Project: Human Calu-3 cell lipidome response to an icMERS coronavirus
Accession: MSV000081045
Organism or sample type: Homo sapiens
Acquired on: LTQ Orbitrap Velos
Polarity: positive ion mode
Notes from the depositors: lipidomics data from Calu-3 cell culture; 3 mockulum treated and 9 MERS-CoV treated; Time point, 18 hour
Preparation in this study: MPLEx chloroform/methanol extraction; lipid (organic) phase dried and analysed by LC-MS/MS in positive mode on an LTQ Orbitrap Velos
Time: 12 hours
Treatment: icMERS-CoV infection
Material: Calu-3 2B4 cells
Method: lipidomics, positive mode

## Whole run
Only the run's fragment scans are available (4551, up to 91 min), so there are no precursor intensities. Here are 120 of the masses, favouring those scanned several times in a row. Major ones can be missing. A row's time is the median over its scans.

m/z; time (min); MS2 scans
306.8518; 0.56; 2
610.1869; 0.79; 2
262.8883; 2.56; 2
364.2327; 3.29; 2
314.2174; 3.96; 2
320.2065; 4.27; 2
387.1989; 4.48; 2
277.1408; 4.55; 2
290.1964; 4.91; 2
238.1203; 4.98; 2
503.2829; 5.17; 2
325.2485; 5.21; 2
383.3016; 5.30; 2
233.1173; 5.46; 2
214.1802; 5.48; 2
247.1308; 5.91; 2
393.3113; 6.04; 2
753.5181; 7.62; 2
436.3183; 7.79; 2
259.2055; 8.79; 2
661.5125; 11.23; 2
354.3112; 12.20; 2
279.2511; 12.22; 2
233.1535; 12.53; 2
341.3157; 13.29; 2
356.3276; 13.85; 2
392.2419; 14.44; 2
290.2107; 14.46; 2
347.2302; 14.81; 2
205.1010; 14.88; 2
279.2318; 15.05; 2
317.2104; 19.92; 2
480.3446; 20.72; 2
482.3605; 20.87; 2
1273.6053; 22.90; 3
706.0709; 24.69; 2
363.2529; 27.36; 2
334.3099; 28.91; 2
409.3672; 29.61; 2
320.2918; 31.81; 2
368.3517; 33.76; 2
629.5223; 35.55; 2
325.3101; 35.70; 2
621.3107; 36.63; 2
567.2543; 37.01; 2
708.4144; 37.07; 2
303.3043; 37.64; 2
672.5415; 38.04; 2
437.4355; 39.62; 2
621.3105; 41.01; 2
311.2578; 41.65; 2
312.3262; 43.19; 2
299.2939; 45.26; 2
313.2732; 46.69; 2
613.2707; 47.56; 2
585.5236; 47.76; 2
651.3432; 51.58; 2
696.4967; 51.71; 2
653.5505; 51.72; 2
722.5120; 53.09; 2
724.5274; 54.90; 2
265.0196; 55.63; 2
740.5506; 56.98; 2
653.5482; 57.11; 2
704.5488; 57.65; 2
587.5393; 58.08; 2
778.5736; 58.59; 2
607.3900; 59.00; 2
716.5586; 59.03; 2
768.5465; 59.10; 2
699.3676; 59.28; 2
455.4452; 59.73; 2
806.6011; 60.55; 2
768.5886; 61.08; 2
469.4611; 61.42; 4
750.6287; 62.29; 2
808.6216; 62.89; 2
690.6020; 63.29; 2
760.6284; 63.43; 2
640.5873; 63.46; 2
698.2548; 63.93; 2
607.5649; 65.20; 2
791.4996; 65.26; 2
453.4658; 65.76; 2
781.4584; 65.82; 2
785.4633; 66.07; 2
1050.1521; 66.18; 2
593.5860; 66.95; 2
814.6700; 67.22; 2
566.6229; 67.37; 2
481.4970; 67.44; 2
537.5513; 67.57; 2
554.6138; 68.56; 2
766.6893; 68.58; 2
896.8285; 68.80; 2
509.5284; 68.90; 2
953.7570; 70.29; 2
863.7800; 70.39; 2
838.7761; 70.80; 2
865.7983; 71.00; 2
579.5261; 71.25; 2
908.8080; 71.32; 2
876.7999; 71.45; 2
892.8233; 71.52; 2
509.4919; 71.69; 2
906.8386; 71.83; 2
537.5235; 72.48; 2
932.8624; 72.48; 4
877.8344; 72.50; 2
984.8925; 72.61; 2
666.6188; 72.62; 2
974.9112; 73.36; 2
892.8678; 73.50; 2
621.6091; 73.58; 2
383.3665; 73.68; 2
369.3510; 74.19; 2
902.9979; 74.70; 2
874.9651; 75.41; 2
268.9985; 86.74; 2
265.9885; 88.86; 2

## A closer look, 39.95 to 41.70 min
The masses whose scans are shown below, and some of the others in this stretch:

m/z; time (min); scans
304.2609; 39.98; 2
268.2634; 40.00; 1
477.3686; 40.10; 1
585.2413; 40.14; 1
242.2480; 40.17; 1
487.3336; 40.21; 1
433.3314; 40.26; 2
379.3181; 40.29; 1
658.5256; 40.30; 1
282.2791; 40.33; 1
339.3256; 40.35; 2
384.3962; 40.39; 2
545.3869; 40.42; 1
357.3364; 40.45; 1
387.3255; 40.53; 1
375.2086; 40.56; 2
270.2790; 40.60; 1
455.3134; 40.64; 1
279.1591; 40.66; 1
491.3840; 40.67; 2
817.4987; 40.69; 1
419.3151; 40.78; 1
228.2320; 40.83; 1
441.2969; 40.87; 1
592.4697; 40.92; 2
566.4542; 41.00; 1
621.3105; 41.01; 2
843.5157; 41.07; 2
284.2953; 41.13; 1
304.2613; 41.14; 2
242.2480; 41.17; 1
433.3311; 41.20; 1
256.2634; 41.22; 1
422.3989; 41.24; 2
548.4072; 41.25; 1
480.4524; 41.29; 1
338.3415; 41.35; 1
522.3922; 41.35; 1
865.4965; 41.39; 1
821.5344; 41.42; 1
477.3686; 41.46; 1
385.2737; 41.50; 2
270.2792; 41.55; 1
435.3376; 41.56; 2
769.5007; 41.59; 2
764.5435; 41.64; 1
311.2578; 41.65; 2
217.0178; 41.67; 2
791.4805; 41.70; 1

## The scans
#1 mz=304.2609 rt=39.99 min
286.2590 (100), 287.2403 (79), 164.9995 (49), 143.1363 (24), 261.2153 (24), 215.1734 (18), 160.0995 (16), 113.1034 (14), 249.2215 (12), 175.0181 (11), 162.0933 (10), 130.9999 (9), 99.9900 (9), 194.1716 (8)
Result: The ion is C18H35NNaO+. This ion alone may not settle the call. Some main peaks are unassigned, so the spectrum may be mixed.

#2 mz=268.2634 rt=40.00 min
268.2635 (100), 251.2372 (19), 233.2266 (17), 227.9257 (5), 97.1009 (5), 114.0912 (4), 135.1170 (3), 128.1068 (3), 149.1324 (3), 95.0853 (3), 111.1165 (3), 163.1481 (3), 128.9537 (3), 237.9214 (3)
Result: Tentatively the lipid FA 17:1 amide (C17H33NO, [M+H]+). Confidence 0.61.
Assigned peaks:
m/z 95.0853 C7H11+
m/z 97.1009 C7H13+
m/z 111.1165 C8H15+
m/z 114.0912 C6H12NO+
m/z 128.1068 C7H14NO+
m/z 135.1170 C10H15+
m/z 233.2266 C17H29+ loss of H2O + NH3
m/z 251.2372 C17H31O+ loss of NH3
m/z 268.2635 C17H34NO+ (precursor)

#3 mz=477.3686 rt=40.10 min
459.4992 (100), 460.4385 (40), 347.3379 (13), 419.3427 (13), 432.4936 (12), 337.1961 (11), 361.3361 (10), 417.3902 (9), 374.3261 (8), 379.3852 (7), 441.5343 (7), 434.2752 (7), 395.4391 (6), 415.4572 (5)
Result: Ion formula probably C28H49N2O4+. This scan alone may not settle the call.

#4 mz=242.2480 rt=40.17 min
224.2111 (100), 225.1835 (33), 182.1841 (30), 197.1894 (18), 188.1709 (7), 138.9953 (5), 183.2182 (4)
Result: Ion formula probably C15H32NO+. This scan alone may not settle the call. Some main peaks are unassigned, so the spectrum may be mixed.

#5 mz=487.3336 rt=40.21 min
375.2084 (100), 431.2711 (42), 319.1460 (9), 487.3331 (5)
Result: Likely formula C30H47O3P ([M+H]+, ion C30H48O3P+). Confidence 0.97.
Possible structures for C30H47O3P [M+H]+ (probability):
CCP(=O)(Oc1ccc(C(C)(C)C)cc1C(C)(C)C)Oc1ccc(C(C)(C)C)cc1C(C)(C)C (in silico), p=0.08
bis(2,4-ditert-butyl-6-methylphenyl) hydrogen phosphite, Cc1cc(C(C)(C)C)cc(C(C)(C)C)c1OP(O)Oc1c(C)cc(C(C)(C)C)cc1C(C)(C)C, p=0.06
bis(2,4-ditert-butylphenyl) ethyl phosphite, CCOP(Oc1ccc(C(C)(C)C)cc1C(C)(C)C)Oc1ccc(C(C)(C)C)cc1C(C)(C)C, p=0.04
bis(2,6-ditert-butyl-4-methylphenyl) hydrogen phosphite, Cc1cc(C(C)(C)C)c(OP(O)Oc2c(C(C)(C)C)cc(C)cc2C(C)(C)C)c(C(C)(C)C)c1, p=0.04
none of these, p=0.78
Assigned peaks:
m/z 319.1460 C18H24O3P+
m/z 375.2084 C22H32O3P+
m/z 431.2711 C26H40O3P+ loss of C4H8
m/z 487.3331 C30H48O3P+ (precursor)

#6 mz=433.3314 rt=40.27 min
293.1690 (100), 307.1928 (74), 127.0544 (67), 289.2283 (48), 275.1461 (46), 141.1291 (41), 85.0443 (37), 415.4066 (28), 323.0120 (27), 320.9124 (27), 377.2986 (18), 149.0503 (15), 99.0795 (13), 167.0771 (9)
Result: Ion formula probably C27H45O4+. This scan alone may not settle the call. Some main peaks are unassigned, so the spectrum may be mixed.

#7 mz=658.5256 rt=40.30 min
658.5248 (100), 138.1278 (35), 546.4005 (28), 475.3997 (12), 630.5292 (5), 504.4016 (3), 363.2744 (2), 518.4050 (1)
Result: Tentative formulas, best first: C37H72NO8+, score 0.76. Top candidate: [M+H]+ of C37H71NO8. If C37H72NO8+: peaks explained: 630.5292 C36H72NO7+, 546.4005 C29H56NO8+, 518.4050 C28H56NO7+, 475.3997 C27H55O6+, 363.2744 C19H39O6+, 138.1278 C9H16N+. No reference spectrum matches.

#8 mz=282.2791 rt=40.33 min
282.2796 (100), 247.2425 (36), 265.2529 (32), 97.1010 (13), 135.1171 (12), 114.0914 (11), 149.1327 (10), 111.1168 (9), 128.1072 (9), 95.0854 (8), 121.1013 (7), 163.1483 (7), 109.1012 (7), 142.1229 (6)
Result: Tentatively the lipid FA 18:1 amide (C18H35NO, [M+H]+). Confidence 0.61.
Assigned peaks:
m/z 95.0854 C7H11+
m/z 97.1010 C7H13+
m/z 109.1012 C8H13+
m/z 111.1168 C8H15+
m/z 114.0914 C6H12NO+
m/z 121.1013 C9H13+
m/z 128.1072 C7H14NO+
m/z 135.1171 C10H15+
m/z 142.1229 C8H16NO+
m/z 149.1327 C11H17+
m/z 247.2425 C18H31+ loss of H2O + NH3
m/z 265.2529 C18H33O+ loss of NH3
m/z 282.2796 C18H36NO+ (precursor)

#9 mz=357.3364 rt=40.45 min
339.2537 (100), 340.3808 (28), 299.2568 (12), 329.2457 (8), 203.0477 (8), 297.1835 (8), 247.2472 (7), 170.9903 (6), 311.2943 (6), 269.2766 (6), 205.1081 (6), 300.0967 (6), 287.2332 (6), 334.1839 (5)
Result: Ion formula probably C22H45O3+. This scan alone may not settle the call. Some main peaks are unassigned, so the spectrum may be mixed.

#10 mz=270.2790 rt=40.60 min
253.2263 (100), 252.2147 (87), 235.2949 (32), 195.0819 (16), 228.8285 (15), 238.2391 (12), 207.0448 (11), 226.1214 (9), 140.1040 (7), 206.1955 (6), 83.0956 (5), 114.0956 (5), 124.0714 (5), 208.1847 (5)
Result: Ion formula probably C17H36NO+. This scan alone may not settle the call. Some main peaks are unassigned, so the spectrum may be mixed.

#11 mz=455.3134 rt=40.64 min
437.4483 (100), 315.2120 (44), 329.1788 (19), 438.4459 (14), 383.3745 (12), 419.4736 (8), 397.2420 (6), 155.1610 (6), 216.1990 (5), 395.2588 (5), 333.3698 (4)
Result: Ion formula probably C27H44NaO4+. This scan alone may not settle the call.

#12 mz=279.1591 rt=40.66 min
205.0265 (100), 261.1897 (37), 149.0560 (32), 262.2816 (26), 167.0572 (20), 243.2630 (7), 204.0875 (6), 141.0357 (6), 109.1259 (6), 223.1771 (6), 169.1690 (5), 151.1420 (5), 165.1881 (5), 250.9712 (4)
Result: The ion is C16H23O4+. This scan alone may not settle the call. Some main peaks are unassigned, so the spectrum may be mixed.

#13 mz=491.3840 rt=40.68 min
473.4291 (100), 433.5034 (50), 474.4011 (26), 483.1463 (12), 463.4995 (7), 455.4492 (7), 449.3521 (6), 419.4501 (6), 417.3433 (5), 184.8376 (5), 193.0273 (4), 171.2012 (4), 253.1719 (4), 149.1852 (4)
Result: Ion formula probably C29H51N2O4+. This scan alone may not settle the call.

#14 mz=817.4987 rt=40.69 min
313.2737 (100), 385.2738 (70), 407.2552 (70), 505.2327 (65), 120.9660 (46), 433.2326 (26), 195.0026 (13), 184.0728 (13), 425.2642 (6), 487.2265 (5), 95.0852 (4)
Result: Ion formula probably C44H75NaO10P+.
Assigned peaks:
m/z 95.0852 C7H11+
m/z 195.0026 C3H9NaO6P+
m/z 313.2737 C19H37O3+
m/z 385.2738 C25H37O3+
m/z 433.2326 C19H39NaO7P+
m/z 505.2327 C25H39NaO7P+

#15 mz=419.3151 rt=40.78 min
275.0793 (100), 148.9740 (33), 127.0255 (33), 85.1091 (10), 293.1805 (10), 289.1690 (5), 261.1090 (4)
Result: Ion formula probably C26H43O4+. This scan alone may not settle the call. Some main peaks are unassigned, so the spectrum may be mixed.

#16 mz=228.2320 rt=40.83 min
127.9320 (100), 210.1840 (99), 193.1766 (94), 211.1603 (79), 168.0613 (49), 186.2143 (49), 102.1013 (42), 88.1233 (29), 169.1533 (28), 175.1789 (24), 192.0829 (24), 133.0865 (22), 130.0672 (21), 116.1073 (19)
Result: Ion formula probably C14H30NO+. This scan alone may not settle the call. Some main peaks are unassigned, so the spectrum may be mixed.

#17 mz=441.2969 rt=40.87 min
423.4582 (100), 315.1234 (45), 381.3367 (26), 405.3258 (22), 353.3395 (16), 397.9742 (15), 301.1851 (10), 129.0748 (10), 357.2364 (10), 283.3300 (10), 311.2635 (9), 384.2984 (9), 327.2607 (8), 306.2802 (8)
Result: Ion formula probably C26H42NaO4+. This scan alone may not settle the call.

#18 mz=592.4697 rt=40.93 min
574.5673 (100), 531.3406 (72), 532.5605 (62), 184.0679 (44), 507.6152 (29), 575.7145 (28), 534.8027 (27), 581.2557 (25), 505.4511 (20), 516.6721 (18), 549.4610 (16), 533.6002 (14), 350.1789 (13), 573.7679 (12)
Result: Ion formula probably C32H67NO6P+. Some main peaks are unassigned, so the spectrum may be mixed.

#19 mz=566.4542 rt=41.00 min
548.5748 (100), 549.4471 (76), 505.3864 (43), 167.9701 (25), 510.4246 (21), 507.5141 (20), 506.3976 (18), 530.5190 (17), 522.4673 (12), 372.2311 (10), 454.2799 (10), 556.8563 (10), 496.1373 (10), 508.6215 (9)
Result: The ion is C30H65NO6P+. This scan alone may not settle the call.

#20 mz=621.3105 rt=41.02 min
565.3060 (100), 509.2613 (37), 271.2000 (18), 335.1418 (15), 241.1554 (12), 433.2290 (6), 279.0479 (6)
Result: The ion is C33H51O7P2+. This scan alone may not settle the call. Some main peaks are unassigned, so the spectrum may be mixed.

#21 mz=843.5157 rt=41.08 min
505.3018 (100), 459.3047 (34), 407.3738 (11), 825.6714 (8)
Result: Ion formula probably C46H77NaO10P+. This scan alone may not settle the call.

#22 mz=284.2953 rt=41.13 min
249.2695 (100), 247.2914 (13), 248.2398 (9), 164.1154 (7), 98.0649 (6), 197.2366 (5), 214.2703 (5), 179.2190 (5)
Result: Ion formula probably C18H38NO+. This scan alone may not settle the call. Some main peaks are unassigned, so the spectrum may be mixed.

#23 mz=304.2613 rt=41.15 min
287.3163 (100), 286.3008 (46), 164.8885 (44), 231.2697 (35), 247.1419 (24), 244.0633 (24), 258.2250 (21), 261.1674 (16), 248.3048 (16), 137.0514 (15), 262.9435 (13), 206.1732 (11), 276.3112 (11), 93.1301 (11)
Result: The ion is C18H35NNaO+. This ion alone may not settle the call. Some main peaks are unassigned, so the spectrum may be mixed.

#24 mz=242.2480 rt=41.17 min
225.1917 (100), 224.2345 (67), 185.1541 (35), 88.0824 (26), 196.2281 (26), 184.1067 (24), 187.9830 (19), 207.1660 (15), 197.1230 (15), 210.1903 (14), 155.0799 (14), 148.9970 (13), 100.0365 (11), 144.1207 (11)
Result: Ion formula probably C15H32NO+. This scan alone may not settle the call. Some main peaks are unassigned, so the spectrum may be mixed.

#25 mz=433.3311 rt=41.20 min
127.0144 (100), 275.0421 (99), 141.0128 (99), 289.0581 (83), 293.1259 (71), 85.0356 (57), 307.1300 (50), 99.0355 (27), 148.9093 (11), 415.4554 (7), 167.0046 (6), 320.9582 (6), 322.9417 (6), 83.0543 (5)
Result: Ion formula probably C27H45O4+. This scan alone may not settle the call. Some main peaks are unassigned, so the spectrum may be mixed.

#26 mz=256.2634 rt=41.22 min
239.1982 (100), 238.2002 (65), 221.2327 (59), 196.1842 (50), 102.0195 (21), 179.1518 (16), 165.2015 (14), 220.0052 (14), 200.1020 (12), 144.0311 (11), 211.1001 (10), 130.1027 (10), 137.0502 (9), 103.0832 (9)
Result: Ion formula probably C16H34NO+. This scan alone may not settle the call.

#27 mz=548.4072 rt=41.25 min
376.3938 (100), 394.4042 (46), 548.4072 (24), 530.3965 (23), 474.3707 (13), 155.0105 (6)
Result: Tentatively the lipid LPE O-24:2 (C29H58NO6P, [M+H]+). This scan alone may not settle the call. Confidence 0.70.
Assigned peaks:
m/z 155.0105 C3H8O5P+
m/z 376.3938 C26H50N+
m/z 394.4042 C26H52NO+
m/z 474.3707 C26H53NO4P+ loss of C3H6O2
m/z 530.3965 C29H57NO5P+ loss of H2O
m/z 548.4072 C29H59NO6P+ (precursor)

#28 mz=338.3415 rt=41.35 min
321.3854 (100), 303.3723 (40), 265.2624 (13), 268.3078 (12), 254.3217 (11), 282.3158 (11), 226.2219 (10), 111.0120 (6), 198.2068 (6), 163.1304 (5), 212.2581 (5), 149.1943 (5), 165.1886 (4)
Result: Ion formula probably C22H44NO+. This scan alone may not settle the call. Some main peaks are unassigned, so the spectrum may be mixed.

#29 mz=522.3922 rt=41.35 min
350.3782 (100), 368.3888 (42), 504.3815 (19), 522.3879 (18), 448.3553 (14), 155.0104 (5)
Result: Tentatively the lipid LPE O-22:1 (C27H56NO6P, [M+H]+). Confidence 0.91.
Assigned peaks:
m/z 155.0104 C3H8O5P+
m/z 350.3782 C24H48N+
m/z 368.3888 C24H50NO+
m/z 448.3553 C24H51NO4P+ loss of C3H6O2
m/z 504.3815 C27H55NO5P+ loss of H2O
m/z 522.3879 C27H57NO6P+ (precursor)

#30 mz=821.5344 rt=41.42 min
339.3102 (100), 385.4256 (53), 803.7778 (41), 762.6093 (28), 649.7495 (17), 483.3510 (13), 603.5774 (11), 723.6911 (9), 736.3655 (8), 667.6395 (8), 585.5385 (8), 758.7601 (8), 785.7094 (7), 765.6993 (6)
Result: Ion formula probably C46H78O10P+. This scan alone may not settle the call. Some main peaks are unassigned, so the spectrum may be mixed.

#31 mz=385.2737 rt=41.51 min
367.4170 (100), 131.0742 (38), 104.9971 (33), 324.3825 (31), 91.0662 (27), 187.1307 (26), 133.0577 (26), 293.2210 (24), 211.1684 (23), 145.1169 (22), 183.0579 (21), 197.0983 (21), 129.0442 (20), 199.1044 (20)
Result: The ion is C25H37O3+. This scan alone may not settle the call. Some main peaks are unassigned, so the spectrum may be mixed.

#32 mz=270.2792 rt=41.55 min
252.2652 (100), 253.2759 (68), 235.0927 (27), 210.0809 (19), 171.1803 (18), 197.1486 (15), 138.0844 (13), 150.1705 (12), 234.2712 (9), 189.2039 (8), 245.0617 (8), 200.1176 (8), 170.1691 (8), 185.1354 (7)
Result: Ion formula probably C17H36NO+.

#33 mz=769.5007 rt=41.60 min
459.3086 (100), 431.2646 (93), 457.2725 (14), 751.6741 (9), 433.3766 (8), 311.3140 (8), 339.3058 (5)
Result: Ion formula probably C40H75NaO10P+.
Assigned peaks:
m/z 339.3058 C25H39+
m/z 457.2725 C24H42O6P+

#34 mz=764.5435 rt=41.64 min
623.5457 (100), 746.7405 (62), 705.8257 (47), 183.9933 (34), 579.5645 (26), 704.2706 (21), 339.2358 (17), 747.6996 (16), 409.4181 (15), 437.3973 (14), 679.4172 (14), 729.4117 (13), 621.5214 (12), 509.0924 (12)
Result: Ion formula probably C40H79NO10P+.

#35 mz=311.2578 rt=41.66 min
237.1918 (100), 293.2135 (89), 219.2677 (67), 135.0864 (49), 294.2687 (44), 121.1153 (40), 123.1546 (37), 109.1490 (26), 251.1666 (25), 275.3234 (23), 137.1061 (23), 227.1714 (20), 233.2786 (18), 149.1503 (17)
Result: The ion is C19H35O3+. This scan alone may not settle the call. Some main peaks are unassigned, so the spectrum may be mixed.

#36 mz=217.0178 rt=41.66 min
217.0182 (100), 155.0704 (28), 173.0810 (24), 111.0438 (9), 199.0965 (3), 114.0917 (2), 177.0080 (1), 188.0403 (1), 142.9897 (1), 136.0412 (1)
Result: Fragments with one fitting formula: 111.0438 C6H7O2+. No confident formula. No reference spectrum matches.

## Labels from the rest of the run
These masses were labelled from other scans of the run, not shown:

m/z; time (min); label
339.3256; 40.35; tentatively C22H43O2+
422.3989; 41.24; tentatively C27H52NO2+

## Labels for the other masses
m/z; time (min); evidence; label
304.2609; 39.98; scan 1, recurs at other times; probably C18H35NNaO+ (the spectrum may be mixed) (perhaps background, or a peak's tail)
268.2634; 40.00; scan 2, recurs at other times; tentatively FA 17:1 amide, C17H33NO [M+H]+, usually a lab contaminant (perhaps background, or a peak's tail)
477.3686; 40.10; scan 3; tentatively C28H49N2O4+
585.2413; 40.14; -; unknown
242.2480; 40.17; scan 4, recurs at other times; tentatively C15H32NO+ (the spectrum may be mixed) (perhaps background, or a peak's tail)
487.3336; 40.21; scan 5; probably C30H47O3P [M+H]+
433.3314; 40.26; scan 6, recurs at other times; tentatively C27H45O4+ (the spectrum may be mixed) (perhaps background, or a peak's tail)
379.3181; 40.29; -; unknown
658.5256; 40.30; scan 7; unknown
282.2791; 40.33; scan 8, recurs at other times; tentatively FA 18:1 amide, C18H35NO [M+H]+, usually a lab contaminant (perhaps background, or a peak's tail)
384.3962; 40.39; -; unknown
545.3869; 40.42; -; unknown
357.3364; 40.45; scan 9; tentatively C22H45O3+ (the spectrum may be mixed)
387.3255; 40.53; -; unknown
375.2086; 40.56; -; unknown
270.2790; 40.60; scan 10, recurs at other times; tentatively C17H36NO+ (the spectrum may be mixed) (perhaps background, or a peak's tail)
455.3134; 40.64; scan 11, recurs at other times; tentatively C27H44NaO4+ (perhaps background, or a peak's tail)
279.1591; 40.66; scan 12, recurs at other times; probably C16H23O4+ (the spectrum may be mixed) (perhaps background, or a peak's tail)
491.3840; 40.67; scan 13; tentatively C29H51N2O4+
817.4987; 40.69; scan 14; tentatively C44H75NaO10P+
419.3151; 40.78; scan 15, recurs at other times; tentatively C26H43O4+ (the spectrum may be mixed) (perhaps background, or a peak's tail)
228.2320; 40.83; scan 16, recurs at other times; tentatively C14H30NO+ (the spectrum may be mixed) (perhaps background, or a peak's tail)
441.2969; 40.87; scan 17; tentatively C26H42NaO4+
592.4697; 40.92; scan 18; tentatively C32H67NO6P+ (the spectrum may be mixed)
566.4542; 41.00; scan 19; probably C30H65NO6P+
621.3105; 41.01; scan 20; probably C33H51O7P2+ (the spectrum may be mixed)
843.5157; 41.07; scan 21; tentatively C46H77NaO10P+
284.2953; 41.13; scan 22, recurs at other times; tentatively C18H38NO+ (the spectrum may be mixed) (perhaps background, or a peak's tail)
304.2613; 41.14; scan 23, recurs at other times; probably C18H35NNaO+ (the spectrum may be mixed) (perhaps background, or a peak's tail)
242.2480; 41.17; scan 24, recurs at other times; tentatively C15H32NO+ (the spectrum may be mixed) (perhaps background, or a peak's tail)
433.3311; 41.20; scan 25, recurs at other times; tentatively C27H45O4+ (the spectrum may be mixed) (perhaps background, or a peak's tail)
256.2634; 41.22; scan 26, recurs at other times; tentatively C16H34NO+ (perhaps background, or a peak's tail)
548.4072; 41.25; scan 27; tentatively LPE O-24:2, C29H58NO6P [M+H]+
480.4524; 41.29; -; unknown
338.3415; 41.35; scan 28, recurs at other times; tentatively C22H44NO+ (the spectrum may be mixed) (perhaps background, or a peak's tail)
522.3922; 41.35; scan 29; tentatively LPE O-22:1, C27H56NO6P [M+H]+
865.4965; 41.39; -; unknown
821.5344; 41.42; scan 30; tentatively C46H78O10P+ (the spectrum may be mixed)
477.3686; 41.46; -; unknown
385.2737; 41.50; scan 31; probably C25H37O3+ (the spectrum may be mixed)
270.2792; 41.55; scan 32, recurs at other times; tentatively C17H36NO+ (perhaps background, or a peak's tail)
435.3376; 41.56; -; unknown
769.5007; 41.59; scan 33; tentatively C40H75NaO10P+
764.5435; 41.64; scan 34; tentatively C40H79NO10P+
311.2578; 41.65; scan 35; probably C19H35O3+ (the spectrum may be mixed)
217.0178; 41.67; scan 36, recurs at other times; unknown (perhaps background, or a peak's tail)
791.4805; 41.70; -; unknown